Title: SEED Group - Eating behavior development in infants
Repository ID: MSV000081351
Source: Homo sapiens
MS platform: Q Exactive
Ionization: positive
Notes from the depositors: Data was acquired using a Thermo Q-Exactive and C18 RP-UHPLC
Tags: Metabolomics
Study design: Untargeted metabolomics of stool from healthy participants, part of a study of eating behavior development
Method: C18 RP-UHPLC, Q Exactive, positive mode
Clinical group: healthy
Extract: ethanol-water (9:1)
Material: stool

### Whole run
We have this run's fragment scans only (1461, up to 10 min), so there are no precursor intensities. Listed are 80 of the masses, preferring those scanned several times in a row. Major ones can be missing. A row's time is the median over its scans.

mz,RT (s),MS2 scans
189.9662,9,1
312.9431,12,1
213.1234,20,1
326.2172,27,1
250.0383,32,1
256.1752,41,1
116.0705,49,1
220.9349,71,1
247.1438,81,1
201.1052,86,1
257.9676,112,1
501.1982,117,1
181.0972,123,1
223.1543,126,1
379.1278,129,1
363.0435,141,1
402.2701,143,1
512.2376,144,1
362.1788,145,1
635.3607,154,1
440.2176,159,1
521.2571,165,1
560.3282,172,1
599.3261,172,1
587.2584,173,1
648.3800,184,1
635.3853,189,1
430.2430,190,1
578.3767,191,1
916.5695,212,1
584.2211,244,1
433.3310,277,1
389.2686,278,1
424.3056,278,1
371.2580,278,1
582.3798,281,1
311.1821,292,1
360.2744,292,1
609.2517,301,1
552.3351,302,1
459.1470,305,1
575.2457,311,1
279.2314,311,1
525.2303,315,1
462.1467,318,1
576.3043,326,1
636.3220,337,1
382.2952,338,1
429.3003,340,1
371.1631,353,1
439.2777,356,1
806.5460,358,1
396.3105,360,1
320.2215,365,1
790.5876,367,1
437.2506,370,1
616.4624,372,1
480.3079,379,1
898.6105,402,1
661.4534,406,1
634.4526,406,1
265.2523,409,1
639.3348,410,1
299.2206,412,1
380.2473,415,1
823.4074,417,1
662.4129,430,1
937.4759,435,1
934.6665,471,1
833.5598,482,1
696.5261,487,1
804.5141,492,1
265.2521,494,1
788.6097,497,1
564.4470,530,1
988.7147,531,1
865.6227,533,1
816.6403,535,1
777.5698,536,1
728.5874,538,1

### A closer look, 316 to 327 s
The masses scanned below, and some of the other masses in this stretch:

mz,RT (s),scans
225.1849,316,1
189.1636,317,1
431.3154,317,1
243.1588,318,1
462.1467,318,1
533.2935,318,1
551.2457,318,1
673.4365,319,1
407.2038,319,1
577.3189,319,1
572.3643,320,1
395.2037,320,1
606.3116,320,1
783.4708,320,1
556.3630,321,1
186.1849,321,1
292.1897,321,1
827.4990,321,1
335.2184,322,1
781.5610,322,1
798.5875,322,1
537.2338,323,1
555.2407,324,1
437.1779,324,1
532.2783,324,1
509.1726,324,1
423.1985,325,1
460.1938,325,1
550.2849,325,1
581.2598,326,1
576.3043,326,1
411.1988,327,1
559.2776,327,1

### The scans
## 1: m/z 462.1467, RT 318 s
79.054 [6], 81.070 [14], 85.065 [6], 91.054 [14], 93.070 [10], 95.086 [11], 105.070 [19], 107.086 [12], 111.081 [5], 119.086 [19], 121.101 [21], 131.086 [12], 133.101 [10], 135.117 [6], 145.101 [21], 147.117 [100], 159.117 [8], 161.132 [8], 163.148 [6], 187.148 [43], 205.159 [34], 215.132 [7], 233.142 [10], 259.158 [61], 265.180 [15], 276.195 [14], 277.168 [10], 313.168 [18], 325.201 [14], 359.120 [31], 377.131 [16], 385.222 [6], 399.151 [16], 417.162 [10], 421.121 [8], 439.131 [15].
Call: Low-mass fragments fit 163.148 C12H19+, 161.132 C12H17+, 159.117 C12H15+, 147.117 C11H15+, 145.101 C11H13+, 135.117 C10H15+, 131.086 C10H11+, 119.086 C9H11+, 111.081 C7H11O+, 107.086 C8H11+, 105.070 C8H9+, 95.086 C7H11+, 93.070 C7H9+, 91.054 C7H7+, 85.065 C5H9O+, 81.070 C6H9+, 79.054 C6H7+.

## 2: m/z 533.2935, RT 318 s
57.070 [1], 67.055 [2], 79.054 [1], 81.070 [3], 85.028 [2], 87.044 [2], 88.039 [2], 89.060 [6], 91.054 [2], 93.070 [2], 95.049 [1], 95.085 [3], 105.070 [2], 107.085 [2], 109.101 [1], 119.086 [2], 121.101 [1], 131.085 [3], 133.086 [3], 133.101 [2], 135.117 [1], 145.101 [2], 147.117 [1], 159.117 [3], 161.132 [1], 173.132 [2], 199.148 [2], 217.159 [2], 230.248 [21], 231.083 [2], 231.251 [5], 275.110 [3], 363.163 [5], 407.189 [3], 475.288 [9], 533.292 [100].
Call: C24H46NaO11+; most likely C24H46O11 as [M+Na]+. No structure assigned. This scan alone may not settle the call.
Chance of each structure for C24H46O11 [M+Na]+:
CCCCCCCC(=O)OCCOCCOCCOCCOCCOCCOCCOCC(=O)O (0.36)
CCCCC(CC)C(=O)OCCOCCOCCOCCOCCOCCOCCOCC(=O)O (0.09)
not listed (0.55)
Assigned peaks:
533.292 precursor
475.288 C22H44NaO9+ (loss of C2H2O2)
407.189 C16H32NaO10+
363.163 C14H28NaO9+
275.110 C10H20NaO7+
231.083 C8H16NaO6+
217.159 C15H21O+
199.148 C15H19+
173.132 C13H17+
161.132 C12H17+
159.117 C12H15+
147.117 C11H15+
145.101 C11H13+
135.117 C10H15+
131.085 C10H11+
119.086 C9H11+
109.101 C8H13+
107.085 C8H11+
105.070 C8H9+
95.085 C7H11+
95.049 C6H7O+
93.070 C7H9+
91.054 C7H7+
89.060 C4H9O2+
87.044 C4H7O2+
85.028 C4H5O2+
81.070 C6H9+
79.054 C6H7+
67.055 C5H7+
57.070 C4H9+

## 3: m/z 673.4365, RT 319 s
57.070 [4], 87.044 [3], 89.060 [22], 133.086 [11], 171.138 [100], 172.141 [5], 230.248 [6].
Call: [M+H]+ of C32H64O14; best candidate, uncertain: CCCCCCCC(=O)OCCOCCOCCOCCOCCOCCOCCOCCOCCOCCOCCOCCO. Class: Fatty Acyls.
Chance of each structure for C32H64O14 [M+H]+:
CCCCCCCC(=O)OCCOCCOCCOCCOCCOCCOCCOCCOCCOCCOCCOCCO (0.69)
CCCCC(CC)C(=O)OCCOCCOCCOCCOCCOCCOCCOCCOCCOCCOCCOCCO (0.08)
not listed (0.23)
Assigned peaks:
171.138 C10H19O2+
89.060 C4H9O2+
57.070 C4H9+

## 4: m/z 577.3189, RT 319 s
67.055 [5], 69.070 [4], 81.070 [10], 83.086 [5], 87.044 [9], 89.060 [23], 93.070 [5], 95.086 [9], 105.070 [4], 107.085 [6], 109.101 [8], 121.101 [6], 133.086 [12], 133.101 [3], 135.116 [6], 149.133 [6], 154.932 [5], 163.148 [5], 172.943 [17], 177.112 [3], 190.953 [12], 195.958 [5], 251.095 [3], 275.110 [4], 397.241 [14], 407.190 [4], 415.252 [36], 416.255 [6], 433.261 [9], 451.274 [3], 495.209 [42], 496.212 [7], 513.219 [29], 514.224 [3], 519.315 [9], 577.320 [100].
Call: Best ion formula, uncertain: C26H50NaO12+. This scan alone may not settle the call.
Chance of each structure for C26H50O12 [M+Na]+:
CCCCCCCC(=O)OCCOCCOCCOCCOCCOCCOCCOCCOCC(=O)O (0.21)
CCCCC(CC)C(=O)OCCOCCOCCOCCOCCOCCOCCOCCOCC(=O)O (0.12)
not listed (0.67)
Assigned peaks:
577.320 precursor
415.252 C18H39O10+
397.241 C18H37O9+
275.110 C10H20NaO7+
177.112 C8H17O4+
163.148 C12H19+
149.133 C11H17+
135.116 C10H15+
109.101 C8H13+
107.085 C8H11+
105.070 C8H9+
95.086 C7H11+
93.070 C7H9+
89.060 C4H9O2+
87.044 C4H7O2+
83.086 C6H11+
81.070 C6H9+
69.070 C5H9+
67.055 C5H7+

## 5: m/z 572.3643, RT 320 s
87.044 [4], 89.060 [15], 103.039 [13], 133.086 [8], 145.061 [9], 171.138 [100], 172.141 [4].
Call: C26H54NO12+; most likely C26H50O12 as [M+NH4]+. No structure assigned. Class: Carboxylic acids and derivatives.
Chance of each structure for C26H50O12 [M+NH4]+:
CCCCCCCC(=O)OCCOCCOCCOCCOCCOCCOCCOCCOCC(=O)O (0.46)
CCCCC(CC)C(=O)OCCOCCOCCOCCOCCOCCOCCOCCOCC(=O)O (0.10)
not listed (0.44)
Assigned peaks:
171.138 C10H19O2+
103.039 C4H7O3+
89.060 C4H9O2+

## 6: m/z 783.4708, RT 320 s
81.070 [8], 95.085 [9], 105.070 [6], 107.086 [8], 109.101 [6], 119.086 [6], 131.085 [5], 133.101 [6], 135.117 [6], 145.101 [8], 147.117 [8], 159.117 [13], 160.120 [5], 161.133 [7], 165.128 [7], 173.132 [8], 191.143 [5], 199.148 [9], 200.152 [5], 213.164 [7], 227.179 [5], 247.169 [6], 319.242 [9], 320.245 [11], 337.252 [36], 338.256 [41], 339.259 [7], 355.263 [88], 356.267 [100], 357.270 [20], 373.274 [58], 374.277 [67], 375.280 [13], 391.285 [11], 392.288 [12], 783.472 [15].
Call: Ion formula C36H72NaO16+; adduct and structure open. Another ion of the same compound would help confirm this.

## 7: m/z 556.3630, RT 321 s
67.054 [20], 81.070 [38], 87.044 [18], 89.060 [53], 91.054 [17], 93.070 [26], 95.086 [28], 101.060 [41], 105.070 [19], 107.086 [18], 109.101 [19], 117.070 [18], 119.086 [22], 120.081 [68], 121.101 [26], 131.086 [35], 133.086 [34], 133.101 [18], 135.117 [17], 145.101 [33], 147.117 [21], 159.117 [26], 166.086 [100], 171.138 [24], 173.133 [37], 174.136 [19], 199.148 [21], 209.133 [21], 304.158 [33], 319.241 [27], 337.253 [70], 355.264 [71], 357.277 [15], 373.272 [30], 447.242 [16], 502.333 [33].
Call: Likely Phe-CA, CC(CCC(=O)NC(Cc1ccccc1)C(=O)O)C1CCC2C3C(O)CC4CC(O)CCC4(C)C3CC(O)C12C or a close isomer (C33H49NO6, [M+H]+). Class: Steroids and steroid derivatives.
Assigned peaks:
502.333 C33H44NO3+ (loss of 3 H2O)
355.264 C24H35O2+
337.253 C24H33O+
319.241 C24H31+
209.133 C16H17+
199.148 C15H19+
173.133 C13H17+
171.138 C10H19O2+
166.086 C9H12NO2+
159.117 C12H15+
147.117 C11H15+
145.101 C11H13+
135.117 C10H15+
131.086 C10H11+
120.081 C8H10N+
119.086 C9H11+
117.070 C9H9+
109.101 C8H13+
107.086 C8H11+
105.070 C8H9+
101.060 C5H9O2+
95.086 C7H11+
93.070 C7H9+
91.054 C7H7+
87.044 C4H7O2+
81.070 C6H9+
67.054 C5H7+

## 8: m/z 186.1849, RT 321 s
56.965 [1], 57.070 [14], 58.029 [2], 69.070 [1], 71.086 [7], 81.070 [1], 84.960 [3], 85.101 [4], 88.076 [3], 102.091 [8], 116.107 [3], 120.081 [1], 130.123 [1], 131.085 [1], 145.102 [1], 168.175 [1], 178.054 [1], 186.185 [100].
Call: [M+H]+ of C11H23NO; best candidate, uncertain: N-methyldecanamide, CCCCCCCCCC(=O)NC.
Chance of each structure for C11H23NO [M+H]+:
N-methyldecanamide, CCCCCCCCCC(=O)NC (0.63)
not listed (0.37)
Assigned peaks:
186.185 precursor
168.175 C11H22N+ (loss of H2O)
130.123 C7H16NO+ (loss of C4H8)
116.107 C6H14NO+ (loss of C5H10)
102.091 C5H12NO+ (loss of C6H12)
88.076 C4H10NO+ (loss of C7H14)
85.101 C6H13+
81.070 C6H9+
71.086 C5H11+
69.070 C5H9+
58.029 C2H4NO+
57.070 C4H9+

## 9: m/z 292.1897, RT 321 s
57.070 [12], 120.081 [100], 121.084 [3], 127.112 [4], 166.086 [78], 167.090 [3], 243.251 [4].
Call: [M+H]+ of Phe-C8:0 (C17H25NO3); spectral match. CCCCCCCC(=O)NC(Cc1ccccc1)C(=O)O.
Assigned peaks:
166.086 C9H12NO2+ (piece *NC(Cc1ccccc1)C(=O)O)
127.112 C8H15O+ (piece *C(=O)CCCCCCC)
120.081 C8H10N+ phenylalanine immonium
57.070 C4H9+ (piece *CCCC)

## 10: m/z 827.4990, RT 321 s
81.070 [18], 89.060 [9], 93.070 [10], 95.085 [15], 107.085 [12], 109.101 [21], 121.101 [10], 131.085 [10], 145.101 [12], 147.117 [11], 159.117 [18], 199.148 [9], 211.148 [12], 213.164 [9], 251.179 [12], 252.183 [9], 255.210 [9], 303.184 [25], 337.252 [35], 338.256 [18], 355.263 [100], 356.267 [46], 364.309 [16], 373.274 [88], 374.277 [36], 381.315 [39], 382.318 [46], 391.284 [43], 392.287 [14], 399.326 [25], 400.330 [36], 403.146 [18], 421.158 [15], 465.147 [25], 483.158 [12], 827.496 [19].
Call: [M+Na]+ of C38H76O17; best candidate, uncertain: CCCCCCCC(=O)OCCOCCOCCOCCOCCOCCOCCOCCOCCOCCOCCOCCOCCOCCOCCO. Another ion of the same compound would help confirm this.
Assigned peaks:
827.496 precursor
483.158 C15H31O17+
465.147 C15H29O16+
399.326 C27H43O2+
381.315 C27H41O+
373.274 C24H37O3+
355.263 C24H35O2+
251.179 C19H23+
213.164 C16H21+
211.148 C16H19+
199.148 C15H19+
159.117 C12H15+
147.117 C11H15+
145.101 C11H13+
131.085 C10H11+
109.101 C8H13+
107.085 C8H11+
95.085 C7H11+
93.070 C7H9+
89.060 C4H9O2+
81.070 C6H9+

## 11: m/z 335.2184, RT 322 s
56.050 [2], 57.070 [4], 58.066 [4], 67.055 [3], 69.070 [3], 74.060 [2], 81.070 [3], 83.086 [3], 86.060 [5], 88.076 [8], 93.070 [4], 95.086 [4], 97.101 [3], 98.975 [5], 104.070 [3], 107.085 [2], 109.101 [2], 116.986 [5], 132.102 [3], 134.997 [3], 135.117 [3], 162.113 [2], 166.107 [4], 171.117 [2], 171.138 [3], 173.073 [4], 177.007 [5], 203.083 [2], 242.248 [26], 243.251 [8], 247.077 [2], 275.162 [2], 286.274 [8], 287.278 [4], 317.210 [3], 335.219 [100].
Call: C18H32NaO4+; most likely C18H32O4 as [M+Na]+. No structure assigned.

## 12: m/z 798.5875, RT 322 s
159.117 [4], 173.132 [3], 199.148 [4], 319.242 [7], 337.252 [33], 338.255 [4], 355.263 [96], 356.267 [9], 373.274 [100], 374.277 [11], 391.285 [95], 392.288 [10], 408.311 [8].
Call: Best ion formula, uncertain: C48H80NO8+. Another ion of the same compound would help confirm this.
Assigned peaks:
408.311 C24H42NO4+
391.285 C24H39O4+
373.274 C24H37O3+
355.263 C24H35O2+
337.252 C24H33O+
319.242 C24H31+
159.117 C12H15+

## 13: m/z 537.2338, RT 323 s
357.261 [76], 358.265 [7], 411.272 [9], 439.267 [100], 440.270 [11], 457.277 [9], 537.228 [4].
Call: C22H42NaO11S+; most likely C22H42O11S as [M+Na]+. No structure assigned. Class: Fatty Acyls.
Chance of each structure for C22H42O11S [M+Na]+:
CCCCCCCCCCOCCOCCOCCOCCOC(=O)CC(C(=O)O)S(=O)(=O)O (in silico) (0.10)
CCCCCCCCCCOCCOCCOCCOCCOC(=O)C(CC(=O)O)S(=O)(=O)O (in silico) (0.06)
O=C(CC(C(=O)O)S(=O)(=O)O)OCCCCCCCCCCCCOCCOCCOCCO (0.04)
not listed (0.80)
Assigned peaks:
537.228 precursor
457.277 C22H42NaO8+ (loss of SO3)
439.267 C22H40NaO7+ (loss of H2O4S)
411.272 C21H40NaO6+
357.261 C18H38NaO5+

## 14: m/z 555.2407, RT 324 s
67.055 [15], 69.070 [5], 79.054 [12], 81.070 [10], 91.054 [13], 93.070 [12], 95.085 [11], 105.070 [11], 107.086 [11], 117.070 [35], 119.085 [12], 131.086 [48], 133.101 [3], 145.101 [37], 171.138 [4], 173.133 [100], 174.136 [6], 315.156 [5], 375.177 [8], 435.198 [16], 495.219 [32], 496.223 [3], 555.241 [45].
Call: C25H40NaO12+; most likely C25H40O12 as [M+Na]+. No structure assigned. Another ion of the same compound would help confirm this.
Assigned peaks:
555.241 precursor
495.219 C23H36NaO10+ (loss of C2H4O2)
435.198 C21H32NaO8+
375.177 C19H28NaO6+
315.156 C17H24NaO4+
173.133 C13H17+
145.101 C11H13+
131.086 C10H11+
119.085 C9H11+
117.070 C9H9+
107.086 C8H11+
105.070 C8H9+
95.085 C7H11+
93.070 C7H9+
91.054 C7H7+
81.070 C6H9+
79.054 C6H7+
69.070 C5H9+
67.055 C5H7+

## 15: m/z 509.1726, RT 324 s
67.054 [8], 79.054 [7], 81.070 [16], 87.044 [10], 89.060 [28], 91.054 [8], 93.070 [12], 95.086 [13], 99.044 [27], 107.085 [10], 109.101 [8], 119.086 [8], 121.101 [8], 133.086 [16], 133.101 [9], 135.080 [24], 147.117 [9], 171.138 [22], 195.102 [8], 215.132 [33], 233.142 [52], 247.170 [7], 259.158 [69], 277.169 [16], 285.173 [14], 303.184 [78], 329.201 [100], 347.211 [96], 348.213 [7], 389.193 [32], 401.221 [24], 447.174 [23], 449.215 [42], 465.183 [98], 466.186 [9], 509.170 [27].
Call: Losses from the precursor: CO2 to 465.183. Low-mass fragments fit 171.138 C10H19O2+, 147.117 C11H15+, 135.080 C9H11O+, 119.086 C9H11+, 109.101 C8H13+, 107.085 C8H11+, 99.044 C5H7O2+, 95.086 C7H11+, 93.070 C7H9+, 91.054 C7H7+, 89.060 C4H9O2+, 87.044 C4H7O2+, 81.070 C6H9+, 79.054 C6H7+, 67.054 C5H7+. Often a marker: 89.060 (polyethylene glycol unit); isomers are possible.

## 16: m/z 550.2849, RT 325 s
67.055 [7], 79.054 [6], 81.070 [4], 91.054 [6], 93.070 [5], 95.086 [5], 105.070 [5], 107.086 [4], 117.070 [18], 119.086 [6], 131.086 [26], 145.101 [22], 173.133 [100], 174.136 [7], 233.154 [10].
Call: Elutes with scan 14, and the two masses fit one molecule, C25H40O12, as [M+Na]+ there and [M+NH4]+ here. That would make the ion C25H44NO12+.
Assigned peaks:
233.154 C15H21O2+
173.133 C13H17+
145.101 C11H13+
131.086 C10H11+
119.086 C9H11+
117.070 C9H9+
107.086 C8H11+
105.070 C8H9+
95.086 C7H11+
93.070 C7H9+
91.054 C7H7+
81.070 C6H9+
79.054 C6H7+
67.055 C5H7+

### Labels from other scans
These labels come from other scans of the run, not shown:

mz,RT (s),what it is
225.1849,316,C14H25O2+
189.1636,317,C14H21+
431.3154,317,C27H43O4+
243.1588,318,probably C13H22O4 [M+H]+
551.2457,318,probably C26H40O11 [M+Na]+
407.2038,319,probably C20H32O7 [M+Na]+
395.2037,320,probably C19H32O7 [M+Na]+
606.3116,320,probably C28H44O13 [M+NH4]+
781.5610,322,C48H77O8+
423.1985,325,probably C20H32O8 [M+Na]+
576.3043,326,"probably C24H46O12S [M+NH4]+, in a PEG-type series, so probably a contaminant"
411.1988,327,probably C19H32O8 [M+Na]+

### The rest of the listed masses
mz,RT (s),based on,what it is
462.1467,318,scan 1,unknown
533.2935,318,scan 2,probably C24H46O11 [M+Na]+
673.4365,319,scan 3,"tentatively CCCCCCCC(=O)OCCOCCOCCOCCOCCOCCOCCOCCOCCOCCOCCOCCO, C32H64O14 [M+H]+, usually a lab contaminant"
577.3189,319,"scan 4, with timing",probably [M+Na]+ of the molecule that gives 572.3643 (C26H50O12)
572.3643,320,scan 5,probably C26H50O12 [M+NH4]+
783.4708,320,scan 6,probably C36H72NaO16+
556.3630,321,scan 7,"likely Phe-CA or an isomer, C33H49NO6 [M+H]+"
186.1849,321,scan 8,"tentatively N-methyldecanamide, C11H23NO [M+H]+"
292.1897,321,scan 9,"putatively Phe-C8:0, C17H25NO3 [M+H]+"
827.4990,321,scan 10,"tentatively CCCCCCCC(=O)OCCOCCOCCOCCOCCOCCOCCOCCOCCOCCOCCOCCOCCOCCOCCO, C38H76O17 [M+Na]+, usually a lab contaminant"
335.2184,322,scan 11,probably C18H32O4 [M+Na]+
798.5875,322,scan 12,tentatively C48H80NO8+
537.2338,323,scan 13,"probably C22H42O11S [M+Na]+, in a PEG-type series, so probably a contaminant"
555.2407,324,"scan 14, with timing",probably [M+Na]+ of the molecule that gives 550.2849 (C25H40O12)
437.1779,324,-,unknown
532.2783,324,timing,"probably [M+NH4]+ of the molecule that gives 537.2338 (C22H42O11S), in a PEG-type series, so probably a contaminant"
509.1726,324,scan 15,unknown
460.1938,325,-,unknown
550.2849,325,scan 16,probably C25H40O12 [M+NH4]+
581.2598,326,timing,"probably [M+Na]+ of the molecule that gives 576.3043 (C24H46O12S), in a PEG-type series, so probably a contaminant"
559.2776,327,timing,"probably [M+H]+ of the molecule that gives 576.3043 (C24H46O12S), in a PEG-type series, so probably a contaminant"

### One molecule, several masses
- At 320 s, 2 masses probably come from one molecule, C26H50O12: 572.3643 [M+NH4]+ and 577.3189 [M+Na]+.
- At 323 s, 2 masses probably come from one molecule, C22H42O11S, in a PEG-type series, so probably a contaminant: 537.2338 [M+Na]+ and 532.2783 [M+NH4]+.
- At 325 s, 2 masses probably come from one molecule, C25H40O12: 550.2849 [M+NH4]+ and 555.2407 [M+Na]+.
- At 326 s, 3 masses probably come from one molecule, C24H46O12S, in a PEG-type series, so probably a contaminant: 576.3043 [M+NH4]+, 559.2776 [M+H]+ and 581.2598 [M+Na]+.